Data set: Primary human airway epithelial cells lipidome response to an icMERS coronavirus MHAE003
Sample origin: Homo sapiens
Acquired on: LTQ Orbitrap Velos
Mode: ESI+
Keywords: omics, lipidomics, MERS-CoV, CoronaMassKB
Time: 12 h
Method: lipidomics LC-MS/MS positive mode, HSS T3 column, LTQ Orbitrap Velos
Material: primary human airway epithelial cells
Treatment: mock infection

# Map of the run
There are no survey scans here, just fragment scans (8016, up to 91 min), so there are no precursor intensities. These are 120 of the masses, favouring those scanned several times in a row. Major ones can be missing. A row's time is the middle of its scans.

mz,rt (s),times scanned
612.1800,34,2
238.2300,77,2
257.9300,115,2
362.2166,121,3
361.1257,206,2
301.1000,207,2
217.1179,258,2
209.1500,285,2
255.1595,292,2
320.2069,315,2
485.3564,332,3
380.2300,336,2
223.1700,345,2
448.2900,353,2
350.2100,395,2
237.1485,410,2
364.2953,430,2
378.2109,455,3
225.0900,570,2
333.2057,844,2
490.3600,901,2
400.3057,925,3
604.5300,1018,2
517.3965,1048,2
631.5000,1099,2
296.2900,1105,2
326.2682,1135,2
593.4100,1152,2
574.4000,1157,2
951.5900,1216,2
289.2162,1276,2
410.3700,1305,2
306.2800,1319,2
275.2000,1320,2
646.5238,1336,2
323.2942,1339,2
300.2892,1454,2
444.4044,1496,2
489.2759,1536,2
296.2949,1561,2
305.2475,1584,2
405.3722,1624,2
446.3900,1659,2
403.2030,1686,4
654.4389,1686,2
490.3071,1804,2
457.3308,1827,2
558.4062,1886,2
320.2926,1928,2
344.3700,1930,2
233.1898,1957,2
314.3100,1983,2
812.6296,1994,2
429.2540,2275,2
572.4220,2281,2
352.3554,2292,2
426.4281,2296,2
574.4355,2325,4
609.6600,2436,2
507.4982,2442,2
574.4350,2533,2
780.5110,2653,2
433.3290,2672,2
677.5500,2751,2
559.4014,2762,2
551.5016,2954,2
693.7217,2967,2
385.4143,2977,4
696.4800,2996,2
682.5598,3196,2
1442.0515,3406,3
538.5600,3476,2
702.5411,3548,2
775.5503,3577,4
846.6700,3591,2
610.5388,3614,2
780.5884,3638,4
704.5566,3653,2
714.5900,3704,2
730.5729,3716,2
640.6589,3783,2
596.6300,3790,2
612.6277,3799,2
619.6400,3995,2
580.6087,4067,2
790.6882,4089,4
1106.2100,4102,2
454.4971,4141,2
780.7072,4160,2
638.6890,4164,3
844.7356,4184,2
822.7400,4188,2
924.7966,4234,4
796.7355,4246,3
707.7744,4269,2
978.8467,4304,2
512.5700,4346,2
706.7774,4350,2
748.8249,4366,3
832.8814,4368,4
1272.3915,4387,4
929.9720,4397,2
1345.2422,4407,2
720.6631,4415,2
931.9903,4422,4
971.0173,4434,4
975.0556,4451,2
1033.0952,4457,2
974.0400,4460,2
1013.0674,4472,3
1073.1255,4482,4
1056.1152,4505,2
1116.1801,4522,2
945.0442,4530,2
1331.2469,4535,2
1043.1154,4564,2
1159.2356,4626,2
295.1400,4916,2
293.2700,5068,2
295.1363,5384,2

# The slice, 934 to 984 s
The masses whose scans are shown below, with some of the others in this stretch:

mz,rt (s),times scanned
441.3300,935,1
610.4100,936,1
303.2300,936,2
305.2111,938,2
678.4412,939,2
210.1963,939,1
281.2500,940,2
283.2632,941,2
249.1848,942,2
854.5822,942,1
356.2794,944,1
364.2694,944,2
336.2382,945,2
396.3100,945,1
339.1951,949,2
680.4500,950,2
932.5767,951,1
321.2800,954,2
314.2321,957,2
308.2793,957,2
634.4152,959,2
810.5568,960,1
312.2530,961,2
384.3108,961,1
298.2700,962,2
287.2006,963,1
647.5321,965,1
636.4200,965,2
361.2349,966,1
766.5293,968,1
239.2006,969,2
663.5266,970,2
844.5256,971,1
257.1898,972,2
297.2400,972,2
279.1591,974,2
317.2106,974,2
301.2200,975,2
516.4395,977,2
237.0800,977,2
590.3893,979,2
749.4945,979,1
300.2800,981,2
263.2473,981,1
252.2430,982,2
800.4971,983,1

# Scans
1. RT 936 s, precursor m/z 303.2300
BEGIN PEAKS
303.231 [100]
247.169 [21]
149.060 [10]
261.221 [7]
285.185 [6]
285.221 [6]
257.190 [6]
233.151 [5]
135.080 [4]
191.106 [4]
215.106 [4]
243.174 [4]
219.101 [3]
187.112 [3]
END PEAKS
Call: Tentative composition C20H31O2+. Confidence 0.86.
Peaks: 303.231 C20H31O2+ (precursor) | 285.221 C20H29O+ | 261.221 C18H29O+ | 257.190 C18H25O+ | 247.169 C16H23O2+ | 243.174 C17H23O+ | 191.106 C12H15O2+ | 187.112 C13H15O+ | 149.060 C9H9O2+ | 135.080 C9H11O+

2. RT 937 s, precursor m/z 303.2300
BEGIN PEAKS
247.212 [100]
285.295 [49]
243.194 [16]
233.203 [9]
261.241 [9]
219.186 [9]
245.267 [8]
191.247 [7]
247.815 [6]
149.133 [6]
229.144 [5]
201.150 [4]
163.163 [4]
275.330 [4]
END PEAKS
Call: Tentative composition C20H31O2+. This scan alone may not settle the call. Much of the strong signal is not assigned to this ion.

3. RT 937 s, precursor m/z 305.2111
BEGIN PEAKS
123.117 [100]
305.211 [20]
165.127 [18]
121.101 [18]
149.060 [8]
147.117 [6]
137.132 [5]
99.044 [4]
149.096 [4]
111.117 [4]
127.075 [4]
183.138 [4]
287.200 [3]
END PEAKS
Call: Ion formula C19H29O3+; adduct and structure open. Confidence 0.98.
Peaks: 305.211 C19H29O3+ (precursor) | 165.127 C11H17O+ | 149.096 C10H13O+ | 149.060 C9H9O2+ | 147.117 C11H15+ | 137.132 C10H17+ | 123.117 C9H15+ | 121.101 C9H13+ | 99.044 C5H7O2+

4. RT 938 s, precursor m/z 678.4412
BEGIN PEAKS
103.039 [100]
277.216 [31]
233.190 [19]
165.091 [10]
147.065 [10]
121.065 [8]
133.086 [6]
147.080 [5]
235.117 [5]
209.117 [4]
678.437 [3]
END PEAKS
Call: C34H64NO12+; most likely C34H60O12 as [M+NH4]+. No structure assigned. Confidence 0.99.
Peaks: 678.437 C34H64NO12+ (precursor) | 277.216 C18H29O2+ | 235.117 C10H19O6+ | 233.190 C16H25O+ | 165.091 C10H13O2+ | 147.080 C10H11O+ | 147.065 C6H11O4+ | 133.086 C6H13O3+ | 121.065 C8H9O+ | 103.039 C4H7O3+
Candidates for C34H60O12 [M+NH4]+, with the chance of each: 0.14 CC(C)(C)CC(C)(C)c1ccc(OCCOCCOCCOCCOCCOCCOCCOCCOCCOCC(=O)O)cc1 (in silico) | 0.14 CCCCCCCCc1ccc(OCCOCCOCCOCCOCCOCCOCCOCCOCCOCC(=O)O)cc1 | 0.72 not listed

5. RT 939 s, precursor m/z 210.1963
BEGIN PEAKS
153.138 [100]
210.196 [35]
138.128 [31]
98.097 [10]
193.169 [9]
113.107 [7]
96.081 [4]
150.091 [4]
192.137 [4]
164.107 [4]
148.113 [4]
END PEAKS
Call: C12H24N3+; most likely C12H23N3 as [M+H]+. No structure assigned. Confidence 0.85.
Peaks: 210.196 C12H24N3+ (precursor) | 193.169 C12H21N2+ | 153.138 C9H17N2+ | 138.128 C9H16N+ | 113.107 C6H13N2+ | 98.097 C6H12N+ | 96.081 C6H10N+

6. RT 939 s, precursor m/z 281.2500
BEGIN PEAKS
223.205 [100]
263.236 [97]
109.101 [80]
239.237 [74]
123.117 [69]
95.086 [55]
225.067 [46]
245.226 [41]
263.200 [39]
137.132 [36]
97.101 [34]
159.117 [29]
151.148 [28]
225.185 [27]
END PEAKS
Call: Unknown.

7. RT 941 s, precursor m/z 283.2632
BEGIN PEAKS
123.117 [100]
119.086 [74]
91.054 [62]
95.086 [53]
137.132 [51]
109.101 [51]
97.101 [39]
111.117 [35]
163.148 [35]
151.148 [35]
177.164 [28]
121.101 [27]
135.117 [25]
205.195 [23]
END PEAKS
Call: Ion formula C18H35O2+; adduct and structure open. Confidence 0.99.
Peaks: 205.195 C15H25+ | 151.148 C11H19+ | 137.132 C10H17+ | 135.117 C10H15+ | 123.117 C9H15+ | 121.101 C9H13+ | 119.086 C9H11+ | 111.117 C8H15+ | 109.101 C8H13+ | 97.101 C7H13+ | 95.086 C7H11+ | 91.054 C7H7+

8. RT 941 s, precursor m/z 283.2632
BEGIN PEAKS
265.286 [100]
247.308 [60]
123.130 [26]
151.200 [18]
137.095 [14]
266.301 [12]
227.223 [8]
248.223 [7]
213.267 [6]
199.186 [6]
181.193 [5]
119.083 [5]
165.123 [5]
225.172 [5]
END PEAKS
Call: Ion formula C18H35O2+; adduct and structure open. This scan alone may not settle the call. Much of the strong signal is not assigned to this ion.

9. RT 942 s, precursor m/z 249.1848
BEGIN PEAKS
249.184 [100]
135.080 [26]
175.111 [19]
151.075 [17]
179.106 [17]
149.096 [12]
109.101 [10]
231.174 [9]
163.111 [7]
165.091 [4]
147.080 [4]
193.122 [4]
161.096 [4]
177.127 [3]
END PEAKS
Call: C16H25O2+; most likely C16H24O2 as [M+H]+. No structure assigned. Confidence 0.97.
Peaks: 249.184 C16H25O2+ (precursor) | 231.174 C16H23O+ | 193.122 C12H17O2+ | 179.106 C11H15O2+ | 177.127 C12H17O+ | 175.111 C12H15O+ | 165.091 C10H13O2+ | 163.111 C11H15O+ | 161.096 C11H13O+ | 151.075 C9H11O2+ | 149.096 C10H13O+ | 147.080 C10H11O+ | 135.080 C9H11O+ | 109.101 C8H13+

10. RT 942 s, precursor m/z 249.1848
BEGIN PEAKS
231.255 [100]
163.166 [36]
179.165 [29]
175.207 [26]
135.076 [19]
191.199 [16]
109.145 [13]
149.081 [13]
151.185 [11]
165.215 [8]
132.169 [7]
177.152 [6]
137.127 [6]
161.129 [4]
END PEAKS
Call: Ion formula C16H25O2+; adduct and structure open. This scan alone may not settle the call. Much of the strong signal is not assigned to this ion.

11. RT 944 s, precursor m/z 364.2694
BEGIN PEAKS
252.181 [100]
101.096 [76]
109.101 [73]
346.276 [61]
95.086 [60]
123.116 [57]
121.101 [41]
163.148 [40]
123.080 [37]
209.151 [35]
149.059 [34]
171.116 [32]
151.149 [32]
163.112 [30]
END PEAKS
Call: Small ions: 171.116 C13H15+, 163.148 C12H19+, 163.112 C11H15O+, 151.149 C11H19+, 123.116 C9H15+, 121.101 C9H13+, 109.101 C8H13+, 95.086 C7H11+. Tentative formulas, best first: C18H38NO6+, score 0.40.

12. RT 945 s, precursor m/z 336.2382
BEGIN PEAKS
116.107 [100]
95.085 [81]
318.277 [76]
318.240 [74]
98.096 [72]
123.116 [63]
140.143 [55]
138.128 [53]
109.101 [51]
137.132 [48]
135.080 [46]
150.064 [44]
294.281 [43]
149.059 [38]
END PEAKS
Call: Tentative composition C16H34NO6+. This spectrum alone may not be enough to confirm it. Confidence 0.56.
Peaks: 149.059 C9H9O2+ | 137.132 C10H17+ | 135.080 C9H11O+ | 123.116 C9H15+ | 109.101 C8H13+ | 95.085 C7H11+

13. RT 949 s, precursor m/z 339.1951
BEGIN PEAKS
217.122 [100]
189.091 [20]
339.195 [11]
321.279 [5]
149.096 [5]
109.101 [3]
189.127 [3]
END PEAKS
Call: Ion formula C22H27O3+; adduct and structure open. Confidence 1.00.
Peaks: 339.195 C22H27O3+ (precursor) | 217.122 C14H17O2+ | 189.091 C12H13O2+ | 149.096 C10H13O+

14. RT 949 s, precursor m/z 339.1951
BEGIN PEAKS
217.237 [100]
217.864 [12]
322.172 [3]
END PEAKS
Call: Ion formula C22H27O3+; adduct and structure open. This scan alone may not settle the call. Much of the strong signal is not assigned to this ion.

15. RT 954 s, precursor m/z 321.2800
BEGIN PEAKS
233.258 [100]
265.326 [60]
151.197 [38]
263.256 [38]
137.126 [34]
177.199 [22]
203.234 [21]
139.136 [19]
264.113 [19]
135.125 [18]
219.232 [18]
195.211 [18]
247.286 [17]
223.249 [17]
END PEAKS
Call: Ion formula C21H37O2+; adduct and structure open. This scan alone may not settle the call. Much of the strong signal is not assigned to this ion.

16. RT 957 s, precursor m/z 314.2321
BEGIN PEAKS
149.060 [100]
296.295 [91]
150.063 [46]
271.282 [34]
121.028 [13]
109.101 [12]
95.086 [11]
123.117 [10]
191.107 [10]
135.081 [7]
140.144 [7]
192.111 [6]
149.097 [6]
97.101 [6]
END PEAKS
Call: Small ions: 140.144 C9H18N+, 123.117 C9H15+, 109.101 C8H13+, 97.101 C7H13+, 95.086 C7H11+.

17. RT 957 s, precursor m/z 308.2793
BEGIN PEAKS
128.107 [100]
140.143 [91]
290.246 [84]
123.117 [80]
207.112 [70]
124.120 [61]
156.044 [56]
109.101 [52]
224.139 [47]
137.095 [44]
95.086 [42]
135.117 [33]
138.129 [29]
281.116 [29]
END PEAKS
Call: Small ions: 95.086 C7H11+.

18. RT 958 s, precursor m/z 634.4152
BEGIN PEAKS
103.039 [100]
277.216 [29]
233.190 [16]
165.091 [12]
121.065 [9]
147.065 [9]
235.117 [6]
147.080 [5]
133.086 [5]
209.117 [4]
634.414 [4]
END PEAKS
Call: C32H60NO11+; most likely C32H56O11 as [M+NH4]+. No structure assigned. Confidence 0.92.
Peaks: 634.414 C32H60NO11+ (precursor) | 277.216 C18H29O2+ | 235.117 C10H19O6+ | 233.190 C16H25O+ | 209.117 C12H17O3+ | 165.091 C10H13O2+ | 147.080 C10H11O+ | 147.065 C6H11O4+ | 133.086 C6H13O3+ | 121.065 C8H9O+ | 103.039 C4H7O3+
Candidates for C32H56O11 [M+NH4]+, with the chance of each: 0.16 CC(C)(C)CC(C)(C)c1ccc(OCCOCCOCCOCCOCCOCCOCCOCCOCC(=O)O)cc1 (in silico) | 0.07 CCCCCCCCc1ccc(OCCOCCOCCOCCOCCOCCOCCOCCOCC(=O)O)cc1 | 0.04 CCCCCCCCc1ccccc1OCCOCCOCCOCCOCCOCCOCCOCCOCC(=O)O | 0.73 not listed

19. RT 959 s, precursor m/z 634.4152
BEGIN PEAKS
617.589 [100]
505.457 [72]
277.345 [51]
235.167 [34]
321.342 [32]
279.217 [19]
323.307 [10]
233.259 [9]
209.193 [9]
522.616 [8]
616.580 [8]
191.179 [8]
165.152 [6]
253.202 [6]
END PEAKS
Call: Ion formula C32H60NO11+; adduct and structure open. This scan alone may not settle the call. Much of the strong signal is not assigned to this ion.

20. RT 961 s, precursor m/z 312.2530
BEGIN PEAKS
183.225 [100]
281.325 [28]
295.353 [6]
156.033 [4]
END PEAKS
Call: Tentative composition C18H34NO3+. This scan alone may not settle the call. Much of the strong signal is not assigned to this ion.

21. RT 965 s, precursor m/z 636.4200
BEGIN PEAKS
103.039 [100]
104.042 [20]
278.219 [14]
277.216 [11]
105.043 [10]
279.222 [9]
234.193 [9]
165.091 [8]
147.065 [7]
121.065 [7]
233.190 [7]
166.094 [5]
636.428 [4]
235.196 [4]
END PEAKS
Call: Tentative composition C32H60NO11+. What was isolated is the M+2 isotope of that ion. Confidence 0.63.

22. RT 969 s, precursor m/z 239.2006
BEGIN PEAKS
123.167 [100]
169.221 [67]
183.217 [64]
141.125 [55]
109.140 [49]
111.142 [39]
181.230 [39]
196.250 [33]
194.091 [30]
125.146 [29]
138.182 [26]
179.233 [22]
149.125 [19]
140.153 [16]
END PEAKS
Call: Tentative composition C15H27O2+. This scan alone may not settle the call. Much of the strong signal is not assigned to this ion.

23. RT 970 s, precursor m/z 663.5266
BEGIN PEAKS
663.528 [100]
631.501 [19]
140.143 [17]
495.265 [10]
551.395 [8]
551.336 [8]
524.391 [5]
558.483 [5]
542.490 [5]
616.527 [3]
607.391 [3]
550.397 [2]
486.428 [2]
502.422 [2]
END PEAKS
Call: Neutral losses: CH4O to 631.501. Small ions: 140.143 C9H18N+.

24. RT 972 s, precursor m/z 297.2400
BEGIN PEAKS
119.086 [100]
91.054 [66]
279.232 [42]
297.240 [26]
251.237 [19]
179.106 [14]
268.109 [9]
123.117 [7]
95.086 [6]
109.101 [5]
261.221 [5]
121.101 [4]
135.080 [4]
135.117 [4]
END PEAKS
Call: Neutral losses: H2O to 279.232, CH2O2 to 251.237. Tentative formulas, best first: C18H33O3+, score 0.89. If C18H33O3+: peaks explained: 279.232 C18H31O2+, 261.221 C18H29O+, 251.237 C17H31O+, 123.117 C9H15+, 119.086 C9H11+, 109.101 C8H13+, 95.086 C7H11+, 91.054 C7H7+.

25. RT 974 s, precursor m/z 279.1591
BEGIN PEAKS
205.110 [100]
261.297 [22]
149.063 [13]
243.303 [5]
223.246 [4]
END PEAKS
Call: Tentative composition C16H23O4+. This scan alone may not settle the call. Much of the strong signal is not assigned to this ion.

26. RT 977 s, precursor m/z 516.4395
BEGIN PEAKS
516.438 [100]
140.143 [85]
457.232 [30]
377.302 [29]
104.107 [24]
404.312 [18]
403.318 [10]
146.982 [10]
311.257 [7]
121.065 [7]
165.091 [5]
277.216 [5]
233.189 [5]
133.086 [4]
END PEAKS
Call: Small ions: 140.143 C9H18N+, 104.107 C5H14NO+. Often a marker: 104.107 (choline); isomers are possible.

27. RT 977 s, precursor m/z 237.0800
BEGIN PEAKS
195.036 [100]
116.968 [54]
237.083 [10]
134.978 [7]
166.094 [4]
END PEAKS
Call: Tentative composition C10H13N4OS+. This scan alone may not settle the call. Much of the strong signal is not assigned to this ion.

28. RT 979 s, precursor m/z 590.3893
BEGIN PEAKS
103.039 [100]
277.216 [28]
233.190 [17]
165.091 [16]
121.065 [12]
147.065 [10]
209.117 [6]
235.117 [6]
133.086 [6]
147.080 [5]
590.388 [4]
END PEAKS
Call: C30H56NO10+; most likely C30H52O10 as [M+NH4]+. No structure assigned. Confidence 0.98. Class: Benzene and substituted derivatives.
Peaks: 590.388 C30H56NO10+ (precursor) | 277.216 C18H29O2+ | 235.117 C10H19O6+ | 233.190 C16H25O+ | 209.117 C12H17O3+ | 165.091 C10H13O2+ | 147.080 C10H11O+ | 147.065 C6H11O4+ | 133.086 C6H13O3+ | 121.065 C8H9O+ | 103.039 C4H7O3+
Candidates for C30H52O10 [M+NH4]+, with the chance of each: 0.20 CC(C)(C)CC(C)(C)c1ccc(OCCOCCOCCOCCOCCOCCOCCOCC(=O)O)cc1 (in silico) | 0.08 CCCCCCCCc1ccc(OCCOCCOCCOCCOCCOCCOCCOCC(=O)O)cc1 | 0.72 not listed

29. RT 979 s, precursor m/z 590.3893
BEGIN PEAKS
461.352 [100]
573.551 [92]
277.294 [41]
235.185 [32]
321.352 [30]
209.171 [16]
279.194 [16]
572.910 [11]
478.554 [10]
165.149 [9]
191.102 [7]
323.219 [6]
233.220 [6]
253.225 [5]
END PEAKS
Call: Ion formula C30H56NO10+; adduct and structure open. This scan alone may not settle the call. Much of the strong signal is not assigned to this ion.

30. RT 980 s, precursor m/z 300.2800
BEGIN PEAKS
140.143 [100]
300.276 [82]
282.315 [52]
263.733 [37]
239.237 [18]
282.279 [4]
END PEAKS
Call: Tentative composition C18H36NO2+. What was isolated is the M+2 isotope of that ion. Confidence 0.57.

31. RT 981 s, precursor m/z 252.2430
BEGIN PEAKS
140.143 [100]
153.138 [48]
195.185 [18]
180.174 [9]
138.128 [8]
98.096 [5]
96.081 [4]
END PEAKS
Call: C15H30N3+; most likely C15H29N3 as [M+H]+. No structure assigned. Confidence 0.98.
Peaks: 195.185 C12H23N2+ | 180.174 C12H22N+ | 153.138 C9H17N2+ | 140.143 C9H18N+ | 138.128 C9H16N+ | 98.096 C6H12N+

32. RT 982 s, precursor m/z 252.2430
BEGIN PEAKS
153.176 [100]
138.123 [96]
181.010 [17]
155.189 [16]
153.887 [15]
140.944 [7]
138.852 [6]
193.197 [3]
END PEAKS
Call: Tentative composition C15H30N3+. This scan alone may not settle the call. Much of the strong signal is not assigned to this ion.

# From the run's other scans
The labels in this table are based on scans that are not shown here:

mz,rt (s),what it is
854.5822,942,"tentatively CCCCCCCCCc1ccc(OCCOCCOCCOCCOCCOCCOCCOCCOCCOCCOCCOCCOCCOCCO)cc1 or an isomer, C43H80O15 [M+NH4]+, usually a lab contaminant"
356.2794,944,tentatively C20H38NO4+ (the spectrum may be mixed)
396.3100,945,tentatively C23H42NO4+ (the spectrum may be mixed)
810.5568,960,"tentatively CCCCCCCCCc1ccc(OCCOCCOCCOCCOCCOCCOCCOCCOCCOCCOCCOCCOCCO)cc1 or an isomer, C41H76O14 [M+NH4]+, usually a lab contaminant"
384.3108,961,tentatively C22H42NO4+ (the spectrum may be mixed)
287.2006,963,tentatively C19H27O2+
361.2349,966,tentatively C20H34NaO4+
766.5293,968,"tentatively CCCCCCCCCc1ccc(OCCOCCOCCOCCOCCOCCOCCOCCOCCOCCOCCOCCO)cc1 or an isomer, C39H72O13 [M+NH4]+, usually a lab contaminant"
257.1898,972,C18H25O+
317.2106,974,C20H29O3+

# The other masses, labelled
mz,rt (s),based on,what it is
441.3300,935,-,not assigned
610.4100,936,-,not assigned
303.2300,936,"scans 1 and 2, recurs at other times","tentatively C20H31O2+ (perhaps background, or a peak's tail)"
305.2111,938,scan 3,C19H29O3+
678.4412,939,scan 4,"probably C34H60O12 [M+NH4]+, in a PEG-type series, so probably a contaminant"
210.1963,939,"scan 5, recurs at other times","probably C12H23N3 [M+H]+ (perhaps background, or a peak's tail)"
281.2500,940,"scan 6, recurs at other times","not assigned (perhaps background, or a peak's tail)"
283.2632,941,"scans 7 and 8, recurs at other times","C18H35O2+ (perhaps background, or a peak's tail)"
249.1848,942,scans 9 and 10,probably C16H24O2 [M+H]+
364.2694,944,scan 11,not assigned
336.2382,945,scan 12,tentatively C16H34NO6+
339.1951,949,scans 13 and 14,C22H27O3+
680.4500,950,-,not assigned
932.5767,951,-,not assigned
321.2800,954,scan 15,probably C21H37O2+ (the spectrum may be mixed)
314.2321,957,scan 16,not assigned
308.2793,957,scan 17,not assigned
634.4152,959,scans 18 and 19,"probably C32H56O11 [M+NH4]+, in a PEG-type series, so probably a contaminant"
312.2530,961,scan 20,tentatively C18H34NO3+ (the spectrum may be mixed)
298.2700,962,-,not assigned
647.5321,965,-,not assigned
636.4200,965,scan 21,perhaps an isotope peak of C32H60NO11+
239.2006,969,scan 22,tentatively C15H27O2+ (the spectrum may be mixed)
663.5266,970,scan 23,not assigned
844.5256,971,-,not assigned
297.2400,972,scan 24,not assigned
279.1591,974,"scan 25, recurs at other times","tentatively C16H23O4+ (the spectrum may be mixed) (perhaps background, or a peak's tail)"
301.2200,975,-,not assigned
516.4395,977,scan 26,not assigned
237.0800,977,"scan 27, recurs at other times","tentatively C10H13N4OS+ (the spectrum may be mixed) (perhaps background, or a peak's tail)"
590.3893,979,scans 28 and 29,"probably C30H52O10 [M+NH4]+, in a PEG-type series, so probably a contaminant"
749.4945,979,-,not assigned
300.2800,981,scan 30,perhaps an isotope peak of C18H36NO2+
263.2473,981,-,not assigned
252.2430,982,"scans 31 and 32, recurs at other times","probably C15H29N3 [M+H]+ (perhaps background, or a peak's tail)"
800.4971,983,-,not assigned